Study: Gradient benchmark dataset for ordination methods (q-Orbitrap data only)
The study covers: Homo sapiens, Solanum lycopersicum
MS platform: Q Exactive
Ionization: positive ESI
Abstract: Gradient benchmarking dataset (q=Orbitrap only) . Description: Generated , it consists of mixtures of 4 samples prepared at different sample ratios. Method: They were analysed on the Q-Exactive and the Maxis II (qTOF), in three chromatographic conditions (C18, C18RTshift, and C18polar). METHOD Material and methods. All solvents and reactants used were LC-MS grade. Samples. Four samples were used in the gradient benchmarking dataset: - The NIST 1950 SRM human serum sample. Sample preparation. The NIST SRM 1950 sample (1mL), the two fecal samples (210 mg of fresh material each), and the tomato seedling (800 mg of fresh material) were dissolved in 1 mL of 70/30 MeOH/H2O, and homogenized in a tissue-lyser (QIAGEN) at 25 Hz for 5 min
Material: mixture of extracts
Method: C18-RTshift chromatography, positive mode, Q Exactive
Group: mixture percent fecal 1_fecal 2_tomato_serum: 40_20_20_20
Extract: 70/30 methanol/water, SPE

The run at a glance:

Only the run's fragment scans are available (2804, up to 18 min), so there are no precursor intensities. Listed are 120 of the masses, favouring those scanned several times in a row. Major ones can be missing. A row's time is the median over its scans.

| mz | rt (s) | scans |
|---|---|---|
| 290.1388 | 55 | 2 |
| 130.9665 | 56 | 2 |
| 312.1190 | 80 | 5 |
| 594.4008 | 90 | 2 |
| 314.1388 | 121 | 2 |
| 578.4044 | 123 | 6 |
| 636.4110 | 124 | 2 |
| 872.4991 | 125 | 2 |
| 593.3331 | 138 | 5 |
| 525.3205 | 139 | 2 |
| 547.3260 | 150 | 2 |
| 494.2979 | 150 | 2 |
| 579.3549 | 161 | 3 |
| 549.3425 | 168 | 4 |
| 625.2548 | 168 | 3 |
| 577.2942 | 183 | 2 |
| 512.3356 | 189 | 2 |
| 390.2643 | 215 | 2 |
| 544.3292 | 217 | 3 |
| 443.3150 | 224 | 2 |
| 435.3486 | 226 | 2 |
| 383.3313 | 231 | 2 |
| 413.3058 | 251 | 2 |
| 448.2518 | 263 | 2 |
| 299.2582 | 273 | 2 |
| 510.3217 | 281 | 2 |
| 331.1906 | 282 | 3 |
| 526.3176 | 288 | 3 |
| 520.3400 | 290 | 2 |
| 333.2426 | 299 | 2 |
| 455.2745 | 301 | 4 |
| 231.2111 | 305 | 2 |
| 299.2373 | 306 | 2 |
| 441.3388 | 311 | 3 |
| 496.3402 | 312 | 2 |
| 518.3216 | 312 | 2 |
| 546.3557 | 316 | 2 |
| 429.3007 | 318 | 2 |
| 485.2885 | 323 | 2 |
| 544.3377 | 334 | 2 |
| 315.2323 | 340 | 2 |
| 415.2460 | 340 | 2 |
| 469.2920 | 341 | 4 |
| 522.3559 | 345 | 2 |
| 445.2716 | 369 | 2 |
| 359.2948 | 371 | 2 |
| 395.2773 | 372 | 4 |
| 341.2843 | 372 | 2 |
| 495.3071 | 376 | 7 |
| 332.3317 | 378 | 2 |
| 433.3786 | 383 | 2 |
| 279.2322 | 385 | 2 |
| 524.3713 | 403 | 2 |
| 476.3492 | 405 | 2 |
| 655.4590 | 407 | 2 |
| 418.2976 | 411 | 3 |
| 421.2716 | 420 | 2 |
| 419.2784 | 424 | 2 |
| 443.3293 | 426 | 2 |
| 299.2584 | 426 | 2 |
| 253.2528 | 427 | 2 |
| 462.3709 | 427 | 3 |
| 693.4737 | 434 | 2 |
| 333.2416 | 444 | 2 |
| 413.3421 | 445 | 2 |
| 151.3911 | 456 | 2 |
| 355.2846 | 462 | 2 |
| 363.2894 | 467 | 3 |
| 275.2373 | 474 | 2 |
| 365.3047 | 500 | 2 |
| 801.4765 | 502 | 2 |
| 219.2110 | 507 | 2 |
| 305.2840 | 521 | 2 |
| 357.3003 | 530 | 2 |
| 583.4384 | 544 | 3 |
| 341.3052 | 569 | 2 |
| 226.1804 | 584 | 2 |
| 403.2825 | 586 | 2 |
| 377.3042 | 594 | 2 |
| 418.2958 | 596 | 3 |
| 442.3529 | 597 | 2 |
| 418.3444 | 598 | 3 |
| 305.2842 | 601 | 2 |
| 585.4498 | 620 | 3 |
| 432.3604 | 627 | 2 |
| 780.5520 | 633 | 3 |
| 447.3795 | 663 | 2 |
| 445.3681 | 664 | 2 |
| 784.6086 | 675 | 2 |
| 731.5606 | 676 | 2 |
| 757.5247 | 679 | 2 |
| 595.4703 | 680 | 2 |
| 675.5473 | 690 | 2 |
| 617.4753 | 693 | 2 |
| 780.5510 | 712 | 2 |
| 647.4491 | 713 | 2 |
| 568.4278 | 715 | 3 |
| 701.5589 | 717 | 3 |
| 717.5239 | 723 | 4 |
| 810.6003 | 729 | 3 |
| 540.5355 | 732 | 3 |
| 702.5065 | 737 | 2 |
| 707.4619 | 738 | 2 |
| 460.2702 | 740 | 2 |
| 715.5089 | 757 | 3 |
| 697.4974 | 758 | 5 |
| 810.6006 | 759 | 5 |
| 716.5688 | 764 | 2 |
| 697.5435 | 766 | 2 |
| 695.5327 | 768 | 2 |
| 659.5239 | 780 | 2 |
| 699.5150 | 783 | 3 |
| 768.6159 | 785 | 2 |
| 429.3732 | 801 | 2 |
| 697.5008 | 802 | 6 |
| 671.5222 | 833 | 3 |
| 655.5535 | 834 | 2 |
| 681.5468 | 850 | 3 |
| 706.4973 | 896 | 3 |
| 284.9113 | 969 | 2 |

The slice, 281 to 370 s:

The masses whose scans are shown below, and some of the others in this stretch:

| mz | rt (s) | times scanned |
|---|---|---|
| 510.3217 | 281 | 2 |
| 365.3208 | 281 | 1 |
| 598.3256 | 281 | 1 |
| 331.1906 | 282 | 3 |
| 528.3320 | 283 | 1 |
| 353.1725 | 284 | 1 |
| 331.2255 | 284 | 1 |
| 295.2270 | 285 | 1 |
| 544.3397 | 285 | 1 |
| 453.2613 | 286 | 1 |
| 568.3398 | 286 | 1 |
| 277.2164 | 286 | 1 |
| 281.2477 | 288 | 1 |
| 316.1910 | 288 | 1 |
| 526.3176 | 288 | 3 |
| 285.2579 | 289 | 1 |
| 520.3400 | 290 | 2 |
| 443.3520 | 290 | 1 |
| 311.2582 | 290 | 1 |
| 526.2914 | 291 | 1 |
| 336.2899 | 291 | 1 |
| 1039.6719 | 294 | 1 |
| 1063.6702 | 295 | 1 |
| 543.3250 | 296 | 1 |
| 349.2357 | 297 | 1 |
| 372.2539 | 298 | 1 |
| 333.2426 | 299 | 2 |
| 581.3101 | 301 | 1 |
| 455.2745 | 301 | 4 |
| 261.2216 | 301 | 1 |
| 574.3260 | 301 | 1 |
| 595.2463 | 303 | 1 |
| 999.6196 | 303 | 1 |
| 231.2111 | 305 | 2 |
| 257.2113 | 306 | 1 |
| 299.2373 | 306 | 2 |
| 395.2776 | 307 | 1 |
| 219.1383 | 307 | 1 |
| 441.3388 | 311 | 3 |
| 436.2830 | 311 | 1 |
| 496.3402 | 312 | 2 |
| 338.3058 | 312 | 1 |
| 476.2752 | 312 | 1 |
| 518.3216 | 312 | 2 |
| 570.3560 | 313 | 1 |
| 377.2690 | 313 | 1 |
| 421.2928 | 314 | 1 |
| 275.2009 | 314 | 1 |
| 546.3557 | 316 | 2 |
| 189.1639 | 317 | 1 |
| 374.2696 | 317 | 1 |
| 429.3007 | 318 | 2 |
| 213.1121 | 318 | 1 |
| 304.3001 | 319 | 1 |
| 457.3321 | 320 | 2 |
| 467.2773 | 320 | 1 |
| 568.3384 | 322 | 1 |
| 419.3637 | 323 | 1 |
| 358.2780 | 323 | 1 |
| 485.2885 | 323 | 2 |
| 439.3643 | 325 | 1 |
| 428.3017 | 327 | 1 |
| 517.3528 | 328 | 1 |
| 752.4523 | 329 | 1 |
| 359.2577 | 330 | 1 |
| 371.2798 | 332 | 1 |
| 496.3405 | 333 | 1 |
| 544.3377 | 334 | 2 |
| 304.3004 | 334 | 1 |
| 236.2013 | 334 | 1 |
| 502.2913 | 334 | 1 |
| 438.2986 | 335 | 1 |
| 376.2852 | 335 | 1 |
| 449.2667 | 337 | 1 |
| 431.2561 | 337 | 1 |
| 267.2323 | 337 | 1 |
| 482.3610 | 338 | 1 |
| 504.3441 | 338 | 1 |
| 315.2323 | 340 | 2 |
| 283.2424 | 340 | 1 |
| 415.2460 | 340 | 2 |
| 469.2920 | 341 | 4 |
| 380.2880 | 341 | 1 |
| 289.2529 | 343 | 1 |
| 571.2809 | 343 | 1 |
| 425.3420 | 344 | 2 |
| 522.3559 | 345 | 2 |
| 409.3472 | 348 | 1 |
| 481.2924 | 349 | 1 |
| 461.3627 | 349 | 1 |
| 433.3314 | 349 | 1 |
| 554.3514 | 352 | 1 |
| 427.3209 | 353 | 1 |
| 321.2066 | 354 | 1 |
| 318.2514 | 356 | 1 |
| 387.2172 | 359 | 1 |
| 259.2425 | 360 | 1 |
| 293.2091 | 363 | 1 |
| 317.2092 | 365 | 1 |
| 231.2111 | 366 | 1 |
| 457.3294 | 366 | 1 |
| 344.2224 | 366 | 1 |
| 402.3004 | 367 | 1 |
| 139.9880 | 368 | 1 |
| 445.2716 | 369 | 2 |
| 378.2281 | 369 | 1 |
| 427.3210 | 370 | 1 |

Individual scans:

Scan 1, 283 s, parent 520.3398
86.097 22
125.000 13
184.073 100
Fragments: 184.073 C5H15NO4P+, 125.000 C2H6O4P+, 86.097 C5H12N+. Level 3: LPC 18:2 | C26H50NO7P | [M+H]+.

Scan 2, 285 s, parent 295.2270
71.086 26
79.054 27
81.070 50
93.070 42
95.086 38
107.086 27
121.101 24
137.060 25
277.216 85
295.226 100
Assigned ions: 277.216 C18H29O2+, 93.070 C7H9+, 81.070 C6H9+. The ion is C18H31O3+. (p = 1.00)

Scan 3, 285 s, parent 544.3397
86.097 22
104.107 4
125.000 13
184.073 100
[M+H]+ of LPC 20:4, C28H50NO7P (rule-based lipid annotation). Double-bond position and branching are not determined.

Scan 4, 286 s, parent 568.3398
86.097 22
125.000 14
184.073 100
Fragment formulas: 184.073 C5H15NO4P+, 125.000 C2H6O4P+, 86.097 C5H12N+. lysophosphatidylcholine; LPC 22:6; C30H50NO7P; [M+H]+. The chain is known only by its carbons and double bonds.

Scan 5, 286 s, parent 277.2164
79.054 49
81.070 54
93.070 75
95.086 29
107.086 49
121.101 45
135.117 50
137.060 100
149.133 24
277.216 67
Fragments: 137.060 C8H9O2+, 107.086 C8H11+, 93.070 C7H9+, 81.070 C6H9+. The ion is C18H29O2+. (p = 1.00)

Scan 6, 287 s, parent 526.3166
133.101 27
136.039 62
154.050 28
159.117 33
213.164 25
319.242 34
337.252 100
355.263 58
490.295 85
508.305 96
Assigned ions: 508.305 C31H42NO5+, 490.295 C31H40NO4+, 355.263 C24H35O2+, 337.252 C24H33O+, 319.242 C24H31+, 136.039 C7H6NO2+. Tentative composition C31H44NO6+. (p = 0.80)

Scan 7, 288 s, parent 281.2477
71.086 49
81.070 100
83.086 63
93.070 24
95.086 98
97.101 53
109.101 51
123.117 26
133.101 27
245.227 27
Fragments: 95.086 C7H11+, 83.086 C6H11+, 81.070 C6H9+. The ion is C18H33O2+. (p = 1.00) Class: Fatty Acyls.

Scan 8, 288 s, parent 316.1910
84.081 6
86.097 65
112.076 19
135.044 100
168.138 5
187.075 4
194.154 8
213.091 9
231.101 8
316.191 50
Assigned ions: 231.101 C14H15O3+, 213.091 C14H13O2+, 194.154 C12H20NO+, 135.044 C8H7O2+, 112.076 C6H10NO+, 86.097 C5H12N+. Tentative: piperettine (C19H25NO3, [M+H]+), O=C(CCCCC=Cc1ccc2c(c1)OCO2)N1CCCCC1, or a close isomer.

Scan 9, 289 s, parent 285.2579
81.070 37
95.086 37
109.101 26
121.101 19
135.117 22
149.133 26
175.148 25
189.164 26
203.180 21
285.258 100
Assigned product ions: 109.101 C8H13+, 95.086 C7H11+, 81.070 C6H9+. The ion is C21H33+. (p = 1.00)

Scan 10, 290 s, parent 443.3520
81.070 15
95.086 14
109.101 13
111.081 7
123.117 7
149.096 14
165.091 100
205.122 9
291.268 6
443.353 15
The ion is C29H47O3+. (p = 1.00)

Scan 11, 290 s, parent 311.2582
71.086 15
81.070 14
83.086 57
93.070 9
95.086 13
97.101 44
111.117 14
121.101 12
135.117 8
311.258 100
Fragments: 97.101 C7H13+, 83.086 C6H11+, 71.086 C5H11+. The ion is C19H35O3+. (p = 1.00)

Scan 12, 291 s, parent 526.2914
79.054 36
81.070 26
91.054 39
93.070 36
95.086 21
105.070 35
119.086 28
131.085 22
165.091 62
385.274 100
LPE 22:6, C27H44NO7P, [M+H]+; lysophosphatidylethanolamine by its class-specific fragments.

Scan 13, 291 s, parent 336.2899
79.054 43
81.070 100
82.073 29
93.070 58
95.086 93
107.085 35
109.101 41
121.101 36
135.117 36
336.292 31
Fragment formulas: 109.101 C8H13+, 107.085 C8H11+, 95.086 C7H11+, 93.070 C7H9+, 81.070 C6H9+, 79.054 C6H7+. Tentative composition C21H38NO2+. (p = 0.90)

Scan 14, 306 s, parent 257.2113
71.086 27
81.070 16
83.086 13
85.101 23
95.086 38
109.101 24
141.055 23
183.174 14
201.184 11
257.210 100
Assigned product ions: 95.086 C7H11+, 71.086 C5H11+. Likely the lipid MG 12:0 (C15H30O4, [M+H-H2O]+). (p = 0.78)

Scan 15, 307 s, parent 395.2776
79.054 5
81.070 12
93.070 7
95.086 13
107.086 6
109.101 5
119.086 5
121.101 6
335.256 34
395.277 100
Precursor loses C2H4O2 to 335.256. Fragments with one fitting formula: 109.101 C8H13+, 107.086 C8H11+, 95.086 C7H11+, 93.070 C7H9+, 81.070 C6H9+. Candidate ion formulas, none certain: C21H40NaO5+ 0.11. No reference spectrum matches.

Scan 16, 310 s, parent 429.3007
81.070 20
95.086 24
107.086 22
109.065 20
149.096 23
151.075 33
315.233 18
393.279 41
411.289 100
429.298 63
Assigned ions: 411.289 C27H39O3+, 393.279 C27H37O2+, 151.075 C9H11O2+. The ion is C27H41O4+. (p = 1.00)

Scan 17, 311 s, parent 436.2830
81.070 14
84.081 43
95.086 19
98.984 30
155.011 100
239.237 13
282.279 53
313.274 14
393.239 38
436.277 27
Assigned ions: 282.279 C18H36NO+, 155.011 C3H8O5P+, 84.081 C5H10N+. Likely the lipid LPE 16:0 (C21H44NO7P, [M+H-H2O]+). (p = 0.71)

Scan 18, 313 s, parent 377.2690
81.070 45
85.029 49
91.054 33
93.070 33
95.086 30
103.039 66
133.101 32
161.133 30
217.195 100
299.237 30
Assigned ions: 217.195 C16H25+, 103.039 C4H7O3+, 85.029 C4H5O2+. Tentative composition C21H38NaO4+. (p = 0.64)

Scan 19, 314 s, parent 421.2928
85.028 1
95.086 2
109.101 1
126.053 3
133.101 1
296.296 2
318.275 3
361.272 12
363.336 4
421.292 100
Precursor loses C2H4O2 to 361.272. Fragments with one fitting formula: 109.101 C8H13+, 95.086 C7H11+, 85.028 C4H5O2+. No confident formula. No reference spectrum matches.

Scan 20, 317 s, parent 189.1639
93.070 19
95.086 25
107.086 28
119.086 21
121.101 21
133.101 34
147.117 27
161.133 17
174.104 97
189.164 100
Precursor loses C2H4 to 161.133, C3H6 to 147.117. Fragments: 147.117 C11H15+, 119.086 C9H11+, 107.086 C8H11+, 95.086 C7H11+. The ion is C14H21+. (p = 1.00)

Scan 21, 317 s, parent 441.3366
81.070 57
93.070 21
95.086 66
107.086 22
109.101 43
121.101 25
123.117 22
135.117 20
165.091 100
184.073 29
Fragments with one fitting formula: 165.091 C10H13O2+, 109.101 C8H13+, 107.086 C8H11+, 95.086 C7H11+, 81.070 C6H9+. No confident formula. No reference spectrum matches.

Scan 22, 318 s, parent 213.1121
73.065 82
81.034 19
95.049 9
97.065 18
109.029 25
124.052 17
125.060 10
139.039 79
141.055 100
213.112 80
Peaks explained: 141.055 C7H9O3+, 73.065 C4H9O+. Ion C11H17O4+, likely [M+H]+ of C11H16O4; structure open. (p = 0.84)

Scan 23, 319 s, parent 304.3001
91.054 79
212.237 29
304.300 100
Peaks explained: 212.237 C14H30N+, 91.054 C7H7+. Tentatively Benzododecinium, CCCCCCCCCCCC[N+](C)(C)Cc1ccccc1 or a related isomer (C21H38N, [M]+). (p = 0.69) Class: Benzene and substituted derivatives.

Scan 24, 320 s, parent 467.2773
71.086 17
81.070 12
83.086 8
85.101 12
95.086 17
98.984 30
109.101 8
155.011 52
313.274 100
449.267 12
Precursor loses H2O to 449.267. Fragment formulas: 313.274 C19H37O3+, 155.011 C3H8O5P+, 98.984 H4O4P+. Tentative composition C22H44O8P+. (p = 0.68) Class: Glycerophospholipids.

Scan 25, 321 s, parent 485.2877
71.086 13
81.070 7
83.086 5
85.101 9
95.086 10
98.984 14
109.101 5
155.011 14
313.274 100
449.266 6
Peaks explained: 313.274 C19H37O3+, 155.011 C3H8O5P+. Level 3: C22H45O9P | [M+H]+ | LPG 16:0 or isomer. Branching and the place of the chain on the backbone are not determined.

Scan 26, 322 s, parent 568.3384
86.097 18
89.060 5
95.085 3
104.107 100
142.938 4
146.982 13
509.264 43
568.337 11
Precursor loses C3H9N to 509.264. Fragments: 509.264 C25H43NaO7P+, 104.107 C5H14NO+. Ion C28H52NNaO7P+, likely [M+Na]+ of C28H52NO7P; structure open. (p = 0.92)

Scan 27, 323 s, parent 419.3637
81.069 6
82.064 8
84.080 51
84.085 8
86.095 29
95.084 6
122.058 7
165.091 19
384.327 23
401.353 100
Precursor loses H2O to 401.353, H2O + NH3 to 384.327. Tentative composition C26H47N2O2+. This ion alone may not settle the call. (p = 0.66)

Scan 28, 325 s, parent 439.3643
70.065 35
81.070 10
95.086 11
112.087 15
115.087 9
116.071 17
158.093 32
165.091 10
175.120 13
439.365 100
Fragments: 175.120 C6H15N4O2+, 158.093 C6H12N3O2+, 116.071 C5H10NO2+, 112.087 C5H10N3+, 95.086 C7H11+, 70.065 C4H8N+. Likely the lipid FA 18:1 amide of arginine (C24H46N4O3, [M+H]+). (p = 0.86)

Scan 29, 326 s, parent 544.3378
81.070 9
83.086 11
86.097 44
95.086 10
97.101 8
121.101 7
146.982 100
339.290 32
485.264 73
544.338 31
Precursor loses C3H9N to 485.264. Fragment formulas: 485.264 C23H43NaO7P+, 339.290 C21H39O3+, 146.982 C2H5NaO4P+, 86.097 C5H12N+. Likely the lipid LPC 18:1 (C26H52NO7P, [M+Na]+). (p = 0.89)

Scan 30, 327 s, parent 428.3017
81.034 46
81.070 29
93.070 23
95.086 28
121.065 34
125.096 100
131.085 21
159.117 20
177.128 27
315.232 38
Fragment formulas: 315.232 C21H31O2+, 125.096 C8H13O+, 121.065 C8H9O+, 95.086 C7H11+, 81.070 C6H9+, 81.034 C5H5O+. Ion C23H42NO6+, likely [M+NH4]+ of C23H38O6; structure open. (p = 0.73)

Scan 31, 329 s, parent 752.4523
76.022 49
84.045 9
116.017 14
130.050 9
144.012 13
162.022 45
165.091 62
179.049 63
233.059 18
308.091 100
Fragment formulas: 165.091 C10H13O2+, 76.022 C2H6NS+. Ion C39H66N3O9S+, likely [M+H]+ of C39H65N3O9S; structure open. (p = 0.85)

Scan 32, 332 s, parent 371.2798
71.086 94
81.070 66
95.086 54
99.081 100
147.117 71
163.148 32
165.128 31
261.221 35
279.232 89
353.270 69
Precursor loses H2O to 353.270. Assigned ions: 279.232 C18H31O2+, 147.117 C11H15+, 99.081 C6H11O+, 71.086 C5H11+. Likely the lipid MG 18:2;O (C21H38O5, [M+H]+). (p = 0.71)

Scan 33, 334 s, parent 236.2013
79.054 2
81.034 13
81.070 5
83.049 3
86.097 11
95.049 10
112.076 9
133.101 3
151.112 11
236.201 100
Assigned ions: 151.112 C10H15O+, 95.049 C6H7O+, 86.097 C5H12N+, 81.034 C5H5O+. Likely the lipid FA 10:2 amide of piperidine (C15H25NO, [M+H]+). (p = 0.89)

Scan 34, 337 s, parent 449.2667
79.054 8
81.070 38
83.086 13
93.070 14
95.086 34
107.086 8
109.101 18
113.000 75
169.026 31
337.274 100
Assigned product ions: 337.274 C21H37O3+, 113.000 CH6O4P+, 81.070 C6H9+. Tentatively CCCCCC=CCC=CCCCCCCCC(=O)OCC(O)COP(=O)(O)OC or a related isomer (C22H41O7P, [M+H]+). (p = 0.52).
Chance of each structure for C22H41O7P [M+H]+:
  CCCCCC=CCC=CCCCCCCCC(=O)OCC(O)COP(=O)(O)OC: 26%
  CCCCCC=CCC=CCCCCCCCC(=O)OC(CO)COP(=O)(O)OC (in silico): 5%
  none of these: 69%

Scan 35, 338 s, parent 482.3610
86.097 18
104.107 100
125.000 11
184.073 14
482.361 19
Fragment formulas: 184.073 C5H15NO4P+, 125.000 C2H6O4P+, 104.107 C5H14NO+, 86.097 C5H12N+. Likely the lipid LPC O-16:0 (C24H52NO6P, [M+H]+). (p = 0.84)

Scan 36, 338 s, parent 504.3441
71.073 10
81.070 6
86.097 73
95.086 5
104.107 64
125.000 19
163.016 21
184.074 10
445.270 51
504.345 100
Appears at about the same time as scan 35, and the two masses fit one molecule, C24H52NO6P, as [M+H]+ there and [M+Na]+ here. Precursor loses C3H9N to 445.270. Likely the lipid LPC O-16:0 (C24H52NO6P, [M+Na]+). This ion alone may not settle the call. (p = 0.77)

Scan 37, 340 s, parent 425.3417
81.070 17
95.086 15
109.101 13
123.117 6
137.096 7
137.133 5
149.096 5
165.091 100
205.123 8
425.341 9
Assigned product ions: 165.091 C10H13O2+, 109.101 C8H13+, 95.086 C7H11+, 81.070 C6H9+. Tentatively alpha-Tocotrienol, CC(C)=CCCC(C)=CCCC(C)=CCCC1(C)CCc2c(C)c(O)c(C)c(C)c2O1 or a related isomer (C29H44O2, [M+H]+). (p = 0.52). Class: Prenol lipids.
Chance of each structure for C29H44O2 [M+H]+:
  alpha-Tocotrienol, CC(C)=CCCC(C)=CCCC(C)=CCCC1(C)CCc2c(C)c(O)c(C)c(C)c2O1: 39%
  C=CC(=C(C)CCC=C(C)CCCC(C)C)C1(C)CCc2c(C)c(O)c(C)c(C)c2O1: 3%
  none of these: 58%

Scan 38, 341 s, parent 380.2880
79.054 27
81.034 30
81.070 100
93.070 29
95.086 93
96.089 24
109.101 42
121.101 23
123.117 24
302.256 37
Tentative composition C23H39O4+. What was isolated is the M+1 isotope of that ion. (p = 0.83)

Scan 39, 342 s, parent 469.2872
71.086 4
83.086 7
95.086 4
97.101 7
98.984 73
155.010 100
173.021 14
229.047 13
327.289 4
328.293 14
Fragments with one fitting formula: 97.101 C7H13+, 83.086 C6H11+. No confident formula. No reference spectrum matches.

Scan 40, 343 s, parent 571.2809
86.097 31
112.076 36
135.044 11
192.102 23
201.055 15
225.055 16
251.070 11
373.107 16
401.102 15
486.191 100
Ion C34H39N2O6+, likely [M+H]+ of C34H38N2O6; structure open. (p = 0.97). Class: Benzodioxoles.
Chance of each structure for C34H38N2O6 [M+H]+:
  O=C(C1C=CC(c2ccc3c(c2)OCO3)C(C=Cc2ccc3c(c2)OCO3)C1C(=O)N1CCCCC1)N1CCCCC1: 14%
  O=C(C1C=CC(c2ccc3c(c2)OCO3)C(C(=O)N2CCCCC2)C1C=Cc1ccc2c(c1)OCO2)N1CCCCC1: 5%
  O=C(C=CC1C(C(=O)N2CCCCC2)C(C=Cc2ccc3c(c2)OCO3)C1c1ccc2c(c1)OCO2)N1CCCCC1: 3%
  O=C(C=CC1C(C(=O)N2CCCCC2)C=CC(c2ccc3c(c2)OCO3)C1c1ccc2c(c1)OCO2)N1CCCCC1: 3%
  none of these: 75%

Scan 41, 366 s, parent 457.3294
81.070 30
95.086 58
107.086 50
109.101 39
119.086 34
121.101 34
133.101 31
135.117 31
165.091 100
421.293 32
Assigned product ions: 165.091 C10H13O2+, 119.086 C9H11+, 109.101 C8H13+, 107.086 C8H11+, 95.086 C7H11+, 81.070 C6H9+. Tentative composition C27H46NaO4+. (p = 0.52).
Chance of each structure for C27H46O4 [M+Na]+:
  3beta,7beta-Dihydroxy-5beta-cholestan-26-oic acid, CC(CCCC(C)C1CCC2C3C(O)CC4CC(O)CCC4(C)C3CCC12C)C(=O)O: 16%
  none of these: 84%

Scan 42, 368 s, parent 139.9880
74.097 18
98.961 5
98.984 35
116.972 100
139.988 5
Reads as inorganic or metal-containing ion. (p = 0.80)

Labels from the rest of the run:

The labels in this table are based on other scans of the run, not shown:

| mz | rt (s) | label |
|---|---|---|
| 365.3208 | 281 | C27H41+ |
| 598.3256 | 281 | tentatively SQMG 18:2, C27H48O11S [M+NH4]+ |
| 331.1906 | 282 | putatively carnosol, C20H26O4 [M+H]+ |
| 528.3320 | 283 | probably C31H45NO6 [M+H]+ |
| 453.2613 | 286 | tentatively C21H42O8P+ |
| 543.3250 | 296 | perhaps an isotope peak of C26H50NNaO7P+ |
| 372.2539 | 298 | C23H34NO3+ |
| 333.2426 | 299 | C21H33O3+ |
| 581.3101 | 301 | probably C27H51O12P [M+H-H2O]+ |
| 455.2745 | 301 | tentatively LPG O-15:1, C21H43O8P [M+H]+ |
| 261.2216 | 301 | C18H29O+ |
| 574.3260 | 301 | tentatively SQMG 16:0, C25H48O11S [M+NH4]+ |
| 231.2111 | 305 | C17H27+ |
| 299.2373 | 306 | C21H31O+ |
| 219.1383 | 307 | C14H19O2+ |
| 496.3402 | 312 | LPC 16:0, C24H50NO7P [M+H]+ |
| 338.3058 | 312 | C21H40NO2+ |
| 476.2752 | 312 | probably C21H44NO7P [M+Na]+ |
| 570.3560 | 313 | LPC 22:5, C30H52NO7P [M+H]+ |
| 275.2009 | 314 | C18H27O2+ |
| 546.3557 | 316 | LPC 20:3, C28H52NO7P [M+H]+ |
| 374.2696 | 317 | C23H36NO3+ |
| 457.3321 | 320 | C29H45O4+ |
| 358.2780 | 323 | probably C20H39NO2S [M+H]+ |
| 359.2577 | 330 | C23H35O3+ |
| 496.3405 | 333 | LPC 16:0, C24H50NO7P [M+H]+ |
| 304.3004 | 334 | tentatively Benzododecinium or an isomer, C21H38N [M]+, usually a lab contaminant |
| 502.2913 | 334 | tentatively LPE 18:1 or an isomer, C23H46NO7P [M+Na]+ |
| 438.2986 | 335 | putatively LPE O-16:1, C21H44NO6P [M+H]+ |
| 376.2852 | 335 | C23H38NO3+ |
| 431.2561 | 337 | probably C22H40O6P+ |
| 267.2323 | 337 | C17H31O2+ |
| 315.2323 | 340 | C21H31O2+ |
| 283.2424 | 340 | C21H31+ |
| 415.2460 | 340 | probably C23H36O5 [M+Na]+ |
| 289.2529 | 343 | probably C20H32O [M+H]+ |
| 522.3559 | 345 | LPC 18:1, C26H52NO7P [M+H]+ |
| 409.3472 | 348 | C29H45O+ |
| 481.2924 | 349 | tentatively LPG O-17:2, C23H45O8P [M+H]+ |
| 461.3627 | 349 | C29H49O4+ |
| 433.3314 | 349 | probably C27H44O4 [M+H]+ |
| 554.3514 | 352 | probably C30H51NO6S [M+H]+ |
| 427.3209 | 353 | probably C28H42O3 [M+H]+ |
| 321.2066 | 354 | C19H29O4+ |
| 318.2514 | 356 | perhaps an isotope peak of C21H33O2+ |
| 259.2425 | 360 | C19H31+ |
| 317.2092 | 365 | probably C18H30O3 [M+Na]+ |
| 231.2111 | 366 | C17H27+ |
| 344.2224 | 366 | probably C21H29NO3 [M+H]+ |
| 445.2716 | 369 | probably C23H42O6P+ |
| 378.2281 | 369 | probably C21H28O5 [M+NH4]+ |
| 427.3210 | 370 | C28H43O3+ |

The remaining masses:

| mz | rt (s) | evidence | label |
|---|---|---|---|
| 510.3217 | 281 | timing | probably [M+H-H2O]+ of the molecule that gives 528.3320 (C31H45NO6) |
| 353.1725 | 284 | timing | probably [M+Na]+ of the molecule that gives 331.1906 (putatively carnosol) |
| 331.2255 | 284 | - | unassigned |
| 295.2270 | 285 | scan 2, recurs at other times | C18H31O3+ (perhaps background, or a peak's tail) |
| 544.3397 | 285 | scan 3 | LPC 20:4, C28H50NO7P [M+H]+ |
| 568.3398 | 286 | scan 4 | LPC 22:6, C30H50NO7P [M+H]+ |
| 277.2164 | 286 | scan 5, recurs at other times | C18H29O2+ (perhaps background, or a peak's tail) |
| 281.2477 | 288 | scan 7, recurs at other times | C18H33O2+ (perhaps background, or a peak's tail) |
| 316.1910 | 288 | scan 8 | tentatively piperettine or an isomer, C19H25NO3 [M+H]+ |
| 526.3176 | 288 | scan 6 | tentatively C31H44NO6+ |
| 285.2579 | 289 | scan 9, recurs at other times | C21H33+ (perhaps background, or a peak's tail) |
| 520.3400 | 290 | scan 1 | LPC 18:2, C26H50NO7P [M+H]+ |
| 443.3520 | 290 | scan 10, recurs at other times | C29H47O3+ (perhaps background, or a peak's tail) |
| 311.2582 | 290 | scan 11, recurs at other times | C19H35O3+ (perhaps background, or a peak's tail) |
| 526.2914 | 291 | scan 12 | LPE 22:6, C27H44NO7P [M+H]+ |
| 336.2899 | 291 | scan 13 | tentatively C21H38NO2+ |
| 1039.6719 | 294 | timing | probably [2M+H]+ of the molecule that gives 520.3400 (LPC 18:2) |
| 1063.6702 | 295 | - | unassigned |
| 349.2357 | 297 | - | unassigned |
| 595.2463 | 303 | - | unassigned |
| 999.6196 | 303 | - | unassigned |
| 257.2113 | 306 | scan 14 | likely MG 12:0, C15H30O4 [M+H-H2O]+ |
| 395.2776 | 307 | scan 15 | unassigned |
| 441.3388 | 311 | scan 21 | unassigned |
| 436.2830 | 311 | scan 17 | likely LPE 16:0, C21H44NO7P [M+H-H2O]+ |
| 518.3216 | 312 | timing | probably [M+Na]+ of the molecule that gives 496.3402 (LPC 16:0) |
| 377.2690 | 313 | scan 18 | tentatively C21H38NaO4+ |
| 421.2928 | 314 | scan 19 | unassigned |
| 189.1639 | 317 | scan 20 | C14H21+ |
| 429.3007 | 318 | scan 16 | C27H41O4+ |
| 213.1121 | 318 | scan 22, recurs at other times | probably C11H16O4 [M+H]+ (perhaps background, or a peak's tail) |
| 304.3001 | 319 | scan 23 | tentatively Benzododecinium or an isomer, C21H38N [M]+, usually a lab contaminant |
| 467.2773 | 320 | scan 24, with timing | probably [M+H-H2O]+ of the molecule that gives 485.2885 (tentatively LPG 16:0 or an isomer) |
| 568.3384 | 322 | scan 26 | probably C28H52NO7P [M+Na]+ |
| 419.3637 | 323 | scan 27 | tentatively C26H47N2O2+ |
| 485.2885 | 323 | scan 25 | tentatively LPG 16:0 or an isomer, C22H45O9P [M+H]+ |
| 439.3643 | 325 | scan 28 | likely FA 18:1 amide of arginine, C24H46N4O3 [M+H]+ |
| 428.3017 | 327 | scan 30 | probably C23H38O6 [M+NH4]+ |
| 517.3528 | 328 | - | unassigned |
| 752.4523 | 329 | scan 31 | probably C39H65N3O9S [M+H]+ |
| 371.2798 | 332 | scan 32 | likely MG 18:2;O, C21H38O5 [M+H]+ |
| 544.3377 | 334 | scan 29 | likely LPC 18:1, C26H52NO7P [M+Na]+ |
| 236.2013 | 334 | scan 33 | likely FA 10:2 amide of piperidine, C15H25NO [M+H]+ |
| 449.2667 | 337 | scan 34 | tentatively CCCCCC=CCC=CCCCCCCCC(=O)OCC(O)COP(=O)(O)OC or an isomer, C22H41O7P [M+H]+ |
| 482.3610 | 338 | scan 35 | likely LPC O-16:0, C24H52NO6P [M+H]+ |
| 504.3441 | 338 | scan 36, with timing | probably [M+Na]+ of the molecule that gives 482.3610 (likely LPC O-16:0) |
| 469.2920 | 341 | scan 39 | unassigned |
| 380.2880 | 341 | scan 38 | perhaps an isotope peak of C23H39O4+ |
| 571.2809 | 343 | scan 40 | probably C34H38N2O6 [M+H]+ |
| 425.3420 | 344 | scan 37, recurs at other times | tentatively alpha-Tocotrienol or an isomer, C29H44O2 [M+H]+ (perhaps background, or a peak's tail) |
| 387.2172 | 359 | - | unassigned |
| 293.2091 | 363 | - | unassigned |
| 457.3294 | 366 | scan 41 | tentatively C27H46NaO4+ |
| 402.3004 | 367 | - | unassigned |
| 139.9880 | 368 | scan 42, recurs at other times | probably an inorganic or metal-containing ion (perhaps background, or a peak's tail) |

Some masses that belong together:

- At 282 s, 2 masses probably come from one molecule, putatively carnosol (C20H26O4): 331.1906 [M+H]+ and 353.1725 [M+Na]+.
- At 283 s, 2 masses probably come from one molecule, C31H45NO6: 528.3320 [M+H]+ and 510.3217 [M+H-H2O]+.
- At 290 s, 2 masses probably come from one molecule, LPC 18:2 (C26H50NO7P): 520.3400 [M+H]+ and 1039.6719 [2M+H]+.
- At 312 s, 2 masses probably come from one molecule, LPC 16:0 (C24H50NO7P): 496.3402 [M+H]+ and 518.3216 [M+Na]+.
- At 323 s, 2 masses probably come from one molecule, tentatively LPG 16:0 or an isomer (C22H45O9P): 485.2885 [M+H]+ and 467.2773 [M+H-H2O]+.
- At 338 s, 2 masses probably come from one molecule, likely LPC O-16:0 (C24H52NO6P): 482.3610 [M+H]+ and 504.3441 [M+Na]+.